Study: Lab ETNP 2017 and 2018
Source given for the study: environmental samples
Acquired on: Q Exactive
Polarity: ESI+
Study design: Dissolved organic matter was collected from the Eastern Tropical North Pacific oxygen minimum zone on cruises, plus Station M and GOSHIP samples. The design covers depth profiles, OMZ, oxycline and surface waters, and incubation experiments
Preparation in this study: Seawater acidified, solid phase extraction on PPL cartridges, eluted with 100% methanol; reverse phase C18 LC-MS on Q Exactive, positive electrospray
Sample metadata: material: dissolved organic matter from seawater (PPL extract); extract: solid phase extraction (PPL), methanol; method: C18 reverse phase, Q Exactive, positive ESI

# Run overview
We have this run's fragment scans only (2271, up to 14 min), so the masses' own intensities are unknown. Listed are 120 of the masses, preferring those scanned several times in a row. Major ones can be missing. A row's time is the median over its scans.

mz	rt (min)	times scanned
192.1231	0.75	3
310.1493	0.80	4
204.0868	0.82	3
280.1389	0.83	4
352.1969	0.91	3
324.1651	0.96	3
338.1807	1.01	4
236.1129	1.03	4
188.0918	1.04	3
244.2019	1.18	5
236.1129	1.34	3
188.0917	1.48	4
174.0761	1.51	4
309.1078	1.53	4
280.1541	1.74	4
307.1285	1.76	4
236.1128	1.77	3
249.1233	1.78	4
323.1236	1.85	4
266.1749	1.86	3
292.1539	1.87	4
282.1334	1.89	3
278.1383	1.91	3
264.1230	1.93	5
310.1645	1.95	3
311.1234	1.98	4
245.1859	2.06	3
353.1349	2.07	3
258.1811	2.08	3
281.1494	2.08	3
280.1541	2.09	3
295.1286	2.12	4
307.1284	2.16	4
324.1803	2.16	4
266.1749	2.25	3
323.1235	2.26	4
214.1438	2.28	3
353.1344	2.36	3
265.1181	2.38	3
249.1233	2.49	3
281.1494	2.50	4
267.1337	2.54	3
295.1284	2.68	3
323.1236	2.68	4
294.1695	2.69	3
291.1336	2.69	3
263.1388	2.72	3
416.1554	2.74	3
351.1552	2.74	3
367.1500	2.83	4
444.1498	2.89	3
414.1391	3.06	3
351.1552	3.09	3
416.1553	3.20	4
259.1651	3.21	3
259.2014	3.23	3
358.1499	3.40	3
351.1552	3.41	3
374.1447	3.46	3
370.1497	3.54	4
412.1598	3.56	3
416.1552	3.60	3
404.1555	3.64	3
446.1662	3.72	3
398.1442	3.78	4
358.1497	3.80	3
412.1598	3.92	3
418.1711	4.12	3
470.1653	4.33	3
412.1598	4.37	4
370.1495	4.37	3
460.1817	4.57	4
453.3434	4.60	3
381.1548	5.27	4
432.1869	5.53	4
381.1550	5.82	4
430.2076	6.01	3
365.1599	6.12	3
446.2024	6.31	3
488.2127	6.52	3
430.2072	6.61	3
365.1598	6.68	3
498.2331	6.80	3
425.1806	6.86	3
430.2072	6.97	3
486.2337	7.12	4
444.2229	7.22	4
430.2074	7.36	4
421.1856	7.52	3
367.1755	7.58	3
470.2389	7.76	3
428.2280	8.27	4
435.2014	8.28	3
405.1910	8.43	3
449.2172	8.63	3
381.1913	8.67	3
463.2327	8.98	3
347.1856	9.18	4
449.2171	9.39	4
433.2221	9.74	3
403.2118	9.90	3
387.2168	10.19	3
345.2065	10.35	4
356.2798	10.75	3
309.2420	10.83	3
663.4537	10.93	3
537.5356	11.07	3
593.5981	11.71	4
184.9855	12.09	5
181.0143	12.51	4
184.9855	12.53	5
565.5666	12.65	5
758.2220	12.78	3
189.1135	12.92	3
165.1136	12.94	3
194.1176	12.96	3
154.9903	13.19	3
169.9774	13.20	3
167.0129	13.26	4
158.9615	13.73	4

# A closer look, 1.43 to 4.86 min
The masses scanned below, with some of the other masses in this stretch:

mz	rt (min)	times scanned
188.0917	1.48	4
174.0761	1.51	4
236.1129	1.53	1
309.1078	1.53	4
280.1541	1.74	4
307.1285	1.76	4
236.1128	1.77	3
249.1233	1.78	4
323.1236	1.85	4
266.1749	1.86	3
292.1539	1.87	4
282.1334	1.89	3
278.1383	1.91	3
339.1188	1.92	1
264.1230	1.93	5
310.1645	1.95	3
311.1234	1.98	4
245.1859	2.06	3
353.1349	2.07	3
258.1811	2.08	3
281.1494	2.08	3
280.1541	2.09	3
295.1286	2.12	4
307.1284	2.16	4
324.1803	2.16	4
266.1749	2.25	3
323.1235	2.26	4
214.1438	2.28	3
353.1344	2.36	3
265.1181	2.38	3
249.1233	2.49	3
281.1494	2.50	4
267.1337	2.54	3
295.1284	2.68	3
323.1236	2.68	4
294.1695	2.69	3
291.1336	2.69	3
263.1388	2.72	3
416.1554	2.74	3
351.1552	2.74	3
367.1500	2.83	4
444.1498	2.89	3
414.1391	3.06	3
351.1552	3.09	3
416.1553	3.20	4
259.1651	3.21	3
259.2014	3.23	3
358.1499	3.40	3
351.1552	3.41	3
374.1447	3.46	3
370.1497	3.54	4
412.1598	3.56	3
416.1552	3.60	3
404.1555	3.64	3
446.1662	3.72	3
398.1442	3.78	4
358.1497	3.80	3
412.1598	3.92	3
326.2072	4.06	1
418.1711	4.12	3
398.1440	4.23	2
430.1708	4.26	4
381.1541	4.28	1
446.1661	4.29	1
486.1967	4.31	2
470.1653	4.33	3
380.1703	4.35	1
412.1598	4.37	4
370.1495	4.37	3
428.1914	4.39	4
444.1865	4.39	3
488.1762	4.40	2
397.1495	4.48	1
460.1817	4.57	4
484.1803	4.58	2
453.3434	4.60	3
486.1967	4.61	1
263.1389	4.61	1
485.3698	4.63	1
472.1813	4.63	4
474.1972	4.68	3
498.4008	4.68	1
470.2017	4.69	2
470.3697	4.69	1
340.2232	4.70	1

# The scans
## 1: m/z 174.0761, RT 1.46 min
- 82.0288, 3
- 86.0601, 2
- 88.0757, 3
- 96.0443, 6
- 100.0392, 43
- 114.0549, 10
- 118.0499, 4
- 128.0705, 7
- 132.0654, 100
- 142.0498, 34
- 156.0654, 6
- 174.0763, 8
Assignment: Likely formula C7H11NO4 ([M+H]+, ion C7H12NO4+). (p = 0.89).
Peak assignments: 96.0443 C5H6NO+ (C2H6O3 lost); 100.0392 C4H6NO2+ (C3H6O2 lost); 114.0549 C5H8NO2+ (C2H4O2 lost); 128.0705 C6H10NO2+ (CH2O2 lost); 132.0654 C5H10NO3+ (C2H2O lost); 142.0498 C6H8NO3+ (CH4O lost); 156.0654 C7H10NO3+ (H2O lost); 174.0763 C7H12NO4+ (precursor)

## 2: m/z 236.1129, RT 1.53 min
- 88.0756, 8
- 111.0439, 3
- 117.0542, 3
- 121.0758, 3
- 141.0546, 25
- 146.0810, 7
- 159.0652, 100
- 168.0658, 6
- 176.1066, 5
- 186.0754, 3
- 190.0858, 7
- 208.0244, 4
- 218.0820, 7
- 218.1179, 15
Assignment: [M+NH4]+ of C9H14O6, probably triacetin, CC(=O)OCC(COC(C)=O)OC(C)=O. (p = 0.77).
Peak assignments: 141.0546 C7H9O3+; 159.0652 C7H11O4+ (C2H7NO2 lost); 168.0658 C8H10NO3+
Ranked candidates for C9H14O6 [M+NH4]+: 0.77 triacetin, CC(=O)OCC(COC(C)=O)OC(C)=O; 0.04 1,1-diacetyloxypropan-2-yl acetate, CC(=O)OC(C)C(OC(C)=O)OC(C)=O; 0.19 none of these

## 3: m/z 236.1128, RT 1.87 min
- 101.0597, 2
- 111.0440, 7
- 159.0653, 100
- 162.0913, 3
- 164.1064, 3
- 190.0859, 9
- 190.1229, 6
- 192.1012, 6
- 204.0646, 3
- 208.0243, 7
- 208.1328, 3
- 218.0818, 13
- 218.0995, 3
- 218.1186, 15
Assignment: [M+NH4]+ of C9H14O6, probably triacetin, CC(=O)OCC(COC(C)=O)OC(C)=O. (p = 0.79).
Peak assignments: 111.0440 C6H7O2+; 159.0653 C7H11O4+ (C2H7NO2 lost)
Ranked candidates for C9H14O6 [M+NH4]+: 0.79 triacetin, CC(=O)OCC(COC(C)=O)OC(C)=O; 0.04 1,1-diacetyloxypropan-2-yl acetate, CC(=O)OC(C)C(OC(C)=O)OC(C)=O; 0.17 none of these

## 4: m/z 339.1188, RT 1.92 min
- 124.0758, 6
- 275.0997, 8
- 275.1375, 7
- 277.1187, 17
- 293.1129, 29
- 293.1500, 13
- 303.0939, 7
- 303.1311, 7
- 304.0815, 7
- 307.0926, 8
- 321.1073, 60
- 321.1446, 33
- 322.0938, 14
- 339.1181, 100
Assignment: Likely formula C15H18N2O7 ([M+H]+, ion C15H19N2O7+). (p = 0.85).
Peak assignments: 124.0758 C7H10NO+; 275.0997 C11H17NO7+•; 277.1187 C14H17N2O4+ (CH2O3 lost); 293.1129 C14H17N2O5+ (CH2O2 lost); 304.0815 C15H14NO6+ (H2O + NH3 lost); 307.0926 C14H15N2O6+ (CH4O lost); 321.1073 C15H17N2O6+ (H2O lost); 339.1181 C15H19N2O7+ (precursor)

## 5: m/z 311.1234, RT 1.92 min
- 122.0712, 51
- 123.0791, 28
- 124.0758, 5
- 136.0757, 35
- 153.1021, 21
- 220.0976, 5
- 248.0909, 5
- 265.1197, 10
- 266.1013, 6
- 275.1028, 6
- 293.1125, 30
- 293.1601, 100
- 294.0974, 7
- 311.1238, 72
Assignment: Likely formula C14H18N2O6 ([M+H]+, ion C14H19N2O6+).

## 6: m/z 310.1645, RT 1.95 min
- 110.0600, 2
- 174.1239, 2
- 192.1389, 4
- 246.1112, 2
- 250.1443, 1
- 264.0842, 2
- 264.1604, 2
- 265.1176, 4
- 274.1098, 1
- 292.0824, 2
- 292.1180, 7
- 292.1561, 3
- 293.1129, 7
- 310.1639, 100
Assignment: Tentative composition C16H24NO5+. This ion alone may not settle the call.

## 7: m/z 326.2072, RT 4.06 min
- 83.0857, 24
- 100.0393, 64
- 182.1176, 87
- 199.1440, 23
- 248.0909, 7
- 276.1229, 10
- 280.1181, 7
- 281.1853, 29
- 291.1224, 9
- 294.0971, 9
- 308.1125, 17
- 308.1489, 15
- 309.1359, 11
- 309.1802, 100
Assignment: Composition C16H28N3O4+; not identified further. (p = 0.92).
Peak assignments: 83.0857 C6H11+; 100.0393 C4H6NO2+; 182.1176 C10H16NO2+ (C6H12N2O2 lost); 199.1440 C10H19N2O2+ (C6H9NO2 lost); 281.1853 C15H25N2O3+ (CH3NO lost); 309.1802 C16H25N2O4+ (NH3 lost)

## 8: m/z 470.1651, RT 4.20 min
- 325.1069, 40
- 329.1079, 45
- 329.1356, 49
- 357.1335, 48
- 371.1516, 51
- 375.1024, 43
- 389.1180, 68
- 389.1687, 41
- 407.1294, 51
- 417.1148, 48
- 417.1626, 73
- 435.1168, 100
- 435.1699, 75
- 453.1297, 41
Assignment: Tentative composition C21H28NO11+. This ion alone may not settle the call. (p = 0.79).
Peak assignments: 325.1069 C19H17O5+; 329.1079 C11H21O11+ (C10H7N lost); 357.1335 C20H21O6+; 417.1626 C18H27NO10+•

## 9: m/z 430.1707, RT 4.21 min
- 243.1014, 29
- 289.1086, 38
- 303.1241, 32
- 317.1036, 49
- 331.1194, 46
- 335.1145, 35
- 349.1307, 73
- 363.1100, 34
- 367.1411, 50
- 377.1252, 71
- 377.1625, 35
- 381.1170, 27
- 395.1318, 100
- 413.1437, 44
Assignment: Tentative composition C19H28NO10+. This ion alone may not settle the call.

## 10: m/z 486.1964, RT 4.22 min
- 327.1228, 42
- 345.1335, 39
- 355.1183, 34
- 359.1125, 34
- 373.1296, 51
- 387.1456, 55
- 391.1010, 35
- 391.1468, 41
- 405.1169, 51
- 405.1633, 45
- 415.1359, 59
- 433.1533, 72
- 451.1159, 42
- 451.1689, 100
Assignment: Composition C22H32NO11+; not identified further. (p = 0.99).
Peak assignments: 327.1228 C19H19O5+; 345.1335 C19H21O6+; 355.1183 C20H19O6+; 359.1125 C19H19O7+; 373.1296 C20H21O7+; 387.1456 C21H23O7+; 391.1010 C19H19O9+; 391.1468 C16H25NO10+•; 405.1169 C20H21O9+; 405.1633 C17H27NO10+•

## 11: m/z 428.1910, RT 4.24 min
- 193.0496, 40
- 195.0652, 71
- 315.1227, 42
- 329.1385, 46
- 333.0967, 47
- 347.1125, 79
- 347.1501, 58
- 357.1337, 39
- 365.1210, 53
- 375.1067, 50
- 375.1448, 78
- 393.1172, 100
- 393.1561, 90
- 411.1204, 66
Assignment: Likely formula C20H26O9 ([M+NH4]+, ion C20H30NO9+). (p = 0.92).
Peak assignments: 193.0496 C10H9O4+; 195.0652 C10H11O4+; 315.1227 C18H19O5+; 329.1385 C19H21O5+; 333.0967 C17H17O7+; 347.1125 C18H19O7+; 347.1501 C19H23O6+; 357.1337 C20H21O6+; 375.1448 C20H23O7+ (2 H2O + NH3 lost); 393.1561 C20H25O8+ (H2O + NH3 lost)

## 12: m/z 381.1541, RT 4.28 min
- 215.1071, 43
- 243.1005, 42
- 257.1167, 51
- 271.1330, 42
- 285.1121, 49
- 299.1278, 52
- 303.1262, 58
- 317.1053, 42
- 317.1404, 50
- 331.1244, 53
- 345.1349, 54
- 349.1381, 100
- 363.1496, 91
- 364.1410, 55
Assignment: Formula: undetermined. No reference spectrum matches.

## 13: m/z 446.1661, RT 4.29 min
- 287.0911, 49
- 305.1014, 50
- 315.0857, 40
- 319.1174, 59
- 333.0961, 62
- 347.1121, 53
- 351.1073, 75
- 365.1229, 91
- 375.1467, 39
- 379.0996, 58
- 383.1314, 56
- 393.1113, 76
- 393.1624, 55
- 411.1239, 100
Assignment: Tentative composition C19H28NO11+. (p = 0.69).
Peak assignments: 287.0911 C16H15O5+; 305.1014 C16H17O6+; 315.0857 C17H15O6+; 319.1174 C17H19O6+; 333.0961 C17H17O7+; 347.1121 C18H19O7+; 351.1073 C17H19O8+; 365.1229 C18H21O8+; 393.1624 C16H27NO10+•

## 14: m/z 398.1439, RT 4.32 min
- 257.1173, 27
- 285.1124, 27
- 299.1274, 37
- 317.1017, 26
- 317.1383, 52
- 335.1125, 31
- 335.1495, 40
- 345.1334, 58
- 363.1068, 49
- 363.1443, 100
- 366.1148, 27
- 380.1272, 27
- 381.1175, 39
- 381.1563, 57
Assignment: Composition C18H24NO9+; not identified further. (p = 0.95).
Peak assignments: 257.1173 C16H17O3+ (C2H7NO6 lost); 285.1124 C17H17O4+; 317.1017 C17H17O6+; 335.1125 C17H19O7+ (CH5NO2 lost); 363.1068 C18H19O8+ (H2O + NH3 lost); 381.1175 C18H21O9+ (NH3 lost)

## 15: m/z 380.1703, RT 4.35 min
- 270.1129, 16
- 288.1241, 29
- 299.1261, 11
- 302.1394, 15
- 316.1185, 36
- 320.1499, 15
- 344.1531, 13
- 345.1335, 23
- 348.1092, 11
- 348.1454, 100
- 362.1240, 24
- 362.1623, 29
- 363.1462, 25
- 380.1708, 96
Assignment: Composition C19H26NO7+; not identified further. (p = 0.99).
Peak assignments: 270.1129 C16H16NO3+; 288.1241 C16H18NO4+ (C3H8O3 lost); 302.1394 C17H20NO4+ (C2H6O3 lost); 316.1185 C17H18NO5+; 320.1499 C17H22NO5+ (C2H4O2 lost); 345.1335 C19H21O6+ (H2O + NH3 lost); 348.1454 C18H22NO6+ (CH4O lost); 380.1708 C19H26NO7+ (precursor)

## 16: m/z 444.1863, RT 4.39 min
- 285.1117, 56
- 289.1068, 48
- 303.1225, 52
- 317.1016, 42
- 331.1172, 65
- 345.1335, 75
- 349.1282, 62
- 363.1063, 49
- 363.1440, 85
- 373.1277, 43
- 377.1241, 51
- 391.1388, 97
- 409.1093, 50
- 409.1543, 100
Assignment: Likely formula C20H26O10 ([M+NH4]+, ion C20H30NO10+). (p = 0.95).
Peak assignments: 285.1117 C17H17O4+; 303.1225 C17H19O5+; 317.1016 C17H17O6+; 331.1172 C18H19O6+; 345.1335 C19H21O6+; 349.1282 C18H21O7+; 363.1063 C18H19O8+; 363.1440 C19H23O7+; 373.1277 C20H21O7+; 377.1241 C19H21O8+; 391.1388 C20H23O8+ (2 H2O + NH3 lost)

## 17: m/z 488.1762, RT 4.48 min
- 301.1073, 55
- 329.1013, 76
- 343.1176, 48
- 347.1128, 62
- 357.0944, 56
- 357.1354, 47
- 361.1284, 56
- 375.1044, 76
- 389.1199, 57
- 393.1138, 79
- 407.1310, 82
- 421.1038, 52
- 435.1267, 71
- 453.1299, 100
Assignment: Composition C21H30NO12+; not identified further. A better scan would help confirm this.

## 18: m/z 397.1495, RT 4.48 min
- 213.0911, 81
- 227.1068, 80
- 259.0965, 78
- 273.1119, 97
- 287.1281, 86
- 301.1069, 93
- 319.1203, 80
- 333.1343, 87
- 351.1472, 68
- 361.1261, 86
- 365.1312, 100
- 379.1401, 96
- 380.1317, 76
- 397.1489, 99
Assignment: Likely formula C19H24O9 ([M+H]+, ion C19H25O9+). (p = 0.98).
Peak assignments: 213.0911 C14H13O2+ (C5H12O7 lost); 227.1068 C15H15O2+ (C4H10O7 lost); 259.0965 C15H15O4+ (C4H10O5 lost); 273.1119 C16H17O4+ (C3H8O5 lost); 287.1281 C17H19O4+ (C2H6O5 lost); 301.1069 C17H17O5+; 333.1343 C18H21O6+ (CH2O2 + H2O lost); 379.1401 C19H23O8+ (H2O lost); 397.1489 C19H25O9+ (precursor)

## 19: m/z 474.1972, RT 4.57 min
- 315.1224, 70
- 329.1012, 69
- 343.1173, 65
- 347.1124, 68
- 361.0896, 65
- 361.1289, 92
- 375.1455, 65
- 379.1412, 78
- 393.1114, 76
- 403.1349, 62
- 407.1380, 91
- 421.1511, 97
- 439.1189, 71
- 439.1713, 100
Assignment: Composition C21H32NO11+; not identified further.

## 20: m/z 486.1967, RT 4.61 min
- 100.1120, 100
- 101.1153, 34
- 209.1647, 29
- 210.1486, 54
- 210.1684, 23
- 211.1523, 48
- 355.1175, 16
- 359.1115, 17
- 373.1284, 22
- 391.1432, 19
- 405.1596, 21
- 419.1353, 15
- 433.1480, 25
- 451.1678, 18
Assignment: Tentative composition C22H32NO11+. (p = 0.64).
Peak assignments: 210.1486 C12H20NO2+; 355.1175 C20H19O6+; 359.1115 C19H19O7+; 373.1284 C20H21O7+; 419.1353 C21H23O9+; 433.1480 C22H25O9+ (2 H2O + NH3 lost)

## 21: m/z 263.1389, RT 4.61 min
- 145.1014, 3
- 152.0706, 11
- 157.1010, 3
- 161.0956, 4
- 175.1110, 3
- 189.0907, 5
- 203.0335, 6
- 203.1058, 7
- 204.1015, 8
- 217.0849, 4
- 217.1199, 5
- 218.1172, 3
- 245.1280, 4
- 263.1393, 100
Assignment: Composition C14H19N2O3+; not identified further. A better scan would help confirm this. (p = 0.95).
Peak assignments: 145.1014 C11H13+ (C3H6N2O3 lost); 152.0706 C8H10NO2+ (C6H9NO lost); 157.1010 C12H13+ (C2H6N2O3 lost); 161.0956 C11H13O+ (C3H6N2O2 lost); 175.1110 C12H15O+ (C2H4N2O2 lost); 189.0907 C12H13O2+ (C2H6N2O lost); 203.1058 C13H15O2+ (CH4N2O lost); 204.1015 C12H14NO2+ (C2H5NO lost); 217.0849 C13H13O3+ (CH6N2 lost); 218.1172 C13H16NO2+ (CH3NO lost); 245.1280 C14H17N2O2+ (H2O lost); 263.1393 C14H19N2O3+ (precursor)

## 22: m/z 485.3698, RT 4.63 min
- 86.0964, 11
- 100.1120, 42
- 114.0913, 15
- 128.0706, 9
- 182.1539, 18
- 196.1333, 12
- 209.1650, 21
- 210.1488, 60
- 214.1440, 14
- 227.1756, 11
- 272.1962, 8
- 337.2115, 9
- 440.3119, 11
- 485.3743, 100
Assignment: Neutral losses: C2H7N to 440.3119. Ranked ion formulas (unconfirmed): C25H49N4O5+, score 0.56; C23H54N2O6P+, score 0.09. The first would be C25H48N4O5 as [M+H]+. Under C25H49N4O5+: peaks explained: 440.3119 C23H42N3O5+, 272.1962 C13H26N3O3+, 227.1756 C12H23N2O2+, 214.1440 C11H20NO3+, 210.1488 C12H20NO2+, 209.1650 C12H21N2O+, 196.1333 C11H18NO2+, 182.1539 C11H20NO+, 128.0706 C6H10NO2+, 114.0913 C6H12NO+, 100.1120 C6H14N+, 86.0964 C5H12N+. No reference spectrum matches.

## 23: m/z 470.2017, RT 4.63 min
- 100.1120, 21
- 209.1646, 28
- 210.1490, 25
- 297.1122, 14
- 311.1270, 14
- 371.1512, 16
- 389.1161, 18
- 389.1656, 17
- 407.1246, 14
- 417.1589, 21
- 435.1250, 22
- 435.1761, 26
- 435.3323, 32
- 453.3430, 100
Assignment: Composition C22H32NO10+; not identified further. A better scan would help confirm this. Much of the strong signal is not assigned to this ion.

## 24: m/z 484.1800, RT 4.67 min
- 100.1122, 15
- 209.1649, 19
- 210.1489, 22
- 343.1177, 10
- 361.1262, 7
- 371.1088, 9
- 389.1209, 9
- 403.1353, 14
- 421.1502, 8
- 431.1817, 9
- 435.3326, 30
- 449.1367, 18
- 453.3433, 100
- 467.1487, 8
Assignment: Tentative composition C22H30NO11+. A better scan would help confirm this. Much of the strong signal is not assigned to this ion.

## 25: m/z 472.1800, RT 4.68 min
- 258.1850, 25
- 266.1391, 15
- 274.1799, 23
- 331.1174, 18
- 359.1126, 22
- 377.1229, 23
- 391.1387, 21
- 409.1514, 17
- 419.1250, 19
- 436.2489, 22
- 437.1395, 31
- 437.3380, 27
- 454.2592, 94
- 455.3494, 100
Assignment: Composition C21H30NO11+; not identified further.

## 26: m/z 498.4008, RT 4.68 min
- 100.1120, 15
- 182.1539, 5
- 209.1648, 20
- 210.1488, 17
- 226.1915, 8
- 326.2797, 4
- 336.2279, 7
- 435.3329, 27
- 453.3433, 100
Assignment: Tentative composition C25H56NO8+. This spectrum alone may not be enough to confirm it. (p = 0.58).
Peak assignments: 182.1539 C11H20NO+; 210.1488 C12H20NO2+; 435.3329 C23H47O7+; 453.3433 C23H49O8+ (C2H7N lost)
Ranked candidates for C25H52O8 [M+NH4]+: 0.35 CCCCCCCCCCCOCCOCCOCCOCCOCCOCCOCCO; 0.65 none of these

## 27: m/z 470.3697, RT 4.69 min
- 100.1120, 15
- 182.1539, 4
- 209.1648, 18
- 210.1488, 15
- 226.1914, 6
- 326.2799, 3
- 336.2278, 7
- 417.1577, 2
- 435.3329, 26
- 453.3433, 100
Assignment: Tentatively O=C1CCCCC(=O)NCCCCCCNC(=O)CCCCC(=O)NCCCCCCN1 (C24H44N4O4, [M+NH4]+). (p = 0.68). Likely class: Lactams.
Peak assignments: 100.1120 C6H14N+; 209.1648 C12H21N2O+; 210.1488 C12H20NO2+; 226.1914 C12H24N3O+; 435.3329 C24H43N4O3+ (H2O + NH3 lost); 453.3433 C24H45N4O4+ (NH3 lost)
Ranked candidates for C24H44N4O4 [M+NH4]+: 0.68 O=C1CCCCC(=O)NCCCCCCNC(=O)CCCCC(=O)NCCCCCCN1; 0.32 none of these

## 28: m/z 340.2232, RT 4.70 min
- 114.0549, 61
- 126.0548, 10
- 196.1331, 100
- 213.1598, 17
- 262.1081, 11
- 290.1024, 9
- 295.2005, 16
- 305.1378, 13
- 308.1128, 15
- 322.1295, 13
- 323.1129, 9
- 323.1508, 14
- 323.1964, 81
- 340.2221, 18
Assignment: Tentative composition C17H30N3O4+. (p = 0.85).
Peak assignments: 114.0549 C5H8NO2+; 126.0548 C6H8NO2+; 196.1331 C11H18NO2+ (C6H12N2O2 lost); 213.1598 C11H21N2O2+ (C6H9NO2 lost); 295.2005 C16H27N2O3+ (CH3NO lost); 323.1964 C17H27N2O4+ (NH3 lost); 340.2221 C17H30N3O4+ (precursor)

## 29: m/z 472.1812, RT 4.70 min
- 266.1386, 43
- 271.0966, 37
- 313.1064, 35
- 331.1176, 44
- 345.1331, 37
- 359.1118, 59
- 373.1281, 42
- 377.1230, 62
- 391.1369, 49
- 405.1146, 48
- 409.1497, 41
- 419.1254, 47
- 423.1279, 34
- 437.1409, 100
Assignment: Composition C21H30NO11+; not identified further. (p = 0.99).
Peak assignments: 266.1386 C14H20NO4+; 313.1064 C18H17O5+; 331.1176 C18H19O6+; 345.1331 C19H21O6+; 359.1118 C19H19O7+; 373.1281 C20H21O7+; 377.1230 C19H21O8+; 391.1369 C20H23O8+; 409.1497 C20H25O9+ (CH5NO2 lost); 423.1279 C20H23O10+

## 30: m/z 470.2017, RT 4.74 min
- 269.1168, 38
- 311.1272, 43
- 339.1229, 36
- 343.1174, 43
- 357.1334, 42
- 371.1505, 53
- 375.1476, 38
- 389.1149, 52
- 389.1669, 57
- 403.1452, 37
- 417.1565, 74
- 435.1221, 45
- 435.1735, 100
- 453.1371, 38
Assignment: Composition C22H32NO10+; not identified further.

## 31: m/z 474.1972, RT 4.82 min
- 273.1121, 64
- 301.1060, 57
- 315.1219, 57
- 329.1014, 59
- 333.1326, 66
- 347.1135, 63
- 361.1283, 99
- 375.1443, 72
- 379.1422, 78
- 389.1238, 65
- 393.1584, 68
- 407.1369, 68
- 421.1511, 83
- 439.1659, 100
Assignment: Likely formula C21H28O11 ([M+NH4]+, ion C21H32NO11+). (p = 0.87).
Peak assignments: 315.1219 C18H19O5+; 329.1014 C18H17O6+; 333.1326 C18H21O6+; 347.1135 C18H19O7+; 361.1283 C19H21O7+; 375.1443 C20H23O7+; 389.1238 C20H21O8+; 421.1511 C21H25O9+ (2 H2O + NH3 lost)

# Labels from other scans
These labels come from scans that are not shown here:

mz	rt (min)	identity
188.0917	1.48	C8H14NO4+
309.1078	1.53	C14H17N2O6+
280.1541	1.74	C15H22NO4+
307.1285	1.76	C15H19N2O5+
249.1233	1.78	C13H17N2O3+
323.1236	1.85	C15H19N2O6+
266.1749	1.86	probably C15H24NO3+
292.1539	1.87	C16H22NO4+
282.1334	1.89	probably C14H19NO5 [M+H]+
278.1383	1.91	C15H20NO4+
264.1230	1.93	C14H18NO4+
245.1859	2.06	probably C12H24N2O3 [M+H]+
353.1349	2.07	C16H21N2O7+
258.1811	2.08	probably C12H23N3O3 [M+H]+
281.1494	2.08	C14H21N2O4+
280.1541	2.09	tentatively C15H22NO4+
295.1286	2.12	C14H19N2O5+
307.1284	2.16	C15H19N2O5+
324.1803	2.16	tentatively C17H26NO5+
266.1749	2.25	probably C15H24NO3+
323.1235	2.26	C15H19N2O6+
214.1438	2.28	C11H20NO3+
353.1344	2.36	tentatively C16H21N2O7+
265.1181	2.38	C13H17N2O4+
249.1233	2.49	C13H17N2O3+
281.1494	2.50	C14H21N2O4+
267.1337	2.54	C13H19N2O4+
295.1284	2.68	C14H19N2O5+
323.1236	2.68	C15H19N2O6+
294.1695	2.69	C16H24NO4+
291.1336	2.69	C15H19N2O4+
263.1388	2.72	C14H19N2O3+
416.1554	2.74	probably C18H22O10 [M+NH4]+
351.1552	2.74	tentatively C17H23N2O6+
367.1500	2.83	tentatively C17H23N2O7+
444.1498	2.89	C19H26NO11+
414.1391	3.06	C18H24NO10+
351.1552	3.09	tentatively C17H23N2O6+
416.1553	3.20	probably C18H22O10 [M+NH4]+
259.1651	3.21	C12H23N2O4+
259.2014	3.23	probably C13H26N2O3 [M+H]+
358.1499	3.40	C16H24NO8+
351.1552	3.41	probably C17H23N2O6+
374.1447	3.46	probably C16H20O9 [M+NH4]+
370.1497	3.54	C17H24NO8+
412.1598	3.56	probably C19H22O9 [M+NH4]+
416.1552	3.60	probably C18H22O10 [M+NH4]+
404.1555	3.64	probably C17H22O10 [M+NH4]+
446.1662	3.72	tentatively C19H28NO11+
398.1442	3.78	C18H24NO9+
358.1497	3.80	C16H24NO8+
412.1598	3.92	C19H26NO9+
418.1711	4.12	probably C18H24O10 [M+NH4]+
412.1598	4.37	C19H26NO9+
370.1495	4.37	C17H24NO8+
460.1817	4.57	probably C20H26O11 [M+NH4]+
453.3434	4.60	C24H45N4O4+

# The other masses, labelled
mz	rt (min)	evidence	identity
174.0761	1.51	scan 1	probably C7H11NO4 [M+H]+
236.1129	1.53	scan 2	likely triacetin, C9H14O6 [M+NH4]+
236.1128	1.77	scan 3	likely triacetin, C9H14O6 [M+NH4]+
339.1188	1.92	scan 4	probably C15H18N2O7 [M+H]+
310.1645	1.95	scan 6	tentatively C16H24NO5+
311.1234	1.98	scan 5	probably C14H18N2O6 [M+H]+
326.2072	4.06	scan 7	C16H28N3O4+
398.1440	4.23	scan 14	C18H24NO9+
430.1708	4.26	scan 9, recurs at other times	tentatively C19H28NO10+ (perhaps background, or a peak's tail)
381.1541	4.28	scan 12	unknown
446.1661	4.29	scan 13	tentatively C19H28NO11+
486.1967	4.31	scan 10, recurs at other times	C22H32NO11+ (perhaps background, or a peak's tail)
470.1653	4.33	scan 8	tentatively C21H28NO11+
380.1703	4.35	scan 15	C19H26NO7+
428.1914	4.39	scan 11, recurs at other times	probably C20H26O9 [M+NH4]+ (perhaps background, or a peak's tail)
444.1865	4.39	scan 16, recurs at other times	probably C20H26O10 [M+NH4]+ (perhaps background, or a peak's tail)
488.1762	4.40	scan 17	probably C21H30NO12+
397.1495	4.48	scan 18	probably C19H24O9 [M+H]+
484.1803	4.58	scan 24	tentatively C22H30NO11+ (the spectrum may be mixed)
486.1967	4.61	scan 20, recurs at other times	tentatively C22H32NO11+ (perhaps background, or a peak's tail)
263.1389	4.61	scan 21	probably C14H19N2O3+
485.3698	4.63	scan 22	unknown
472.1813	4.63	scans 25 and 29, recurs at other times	probably C21H30NO11+ (perhaps background, or a peak's tail)
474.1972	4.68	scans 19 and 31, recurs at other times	probably C21H28O11 [M+NH4]+ (perhaps background, or a peak's tail)
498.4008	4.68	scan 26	tentatively C25H56NO8+
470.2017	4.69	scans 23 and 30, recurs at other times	probably C22H32NO10+ (the spectrum may be mixed) (perhaps background, or a peak's tail)
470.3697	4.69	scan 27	tentatively O=C1CCCCC(=O)NCCCCCCNC(=O)CCCCC(=O)NCCCCCCN1, C24H44N4O4 [M+NH4]+, usually a lab contaminant
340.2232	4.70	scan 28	tentatively C17H30N3O4+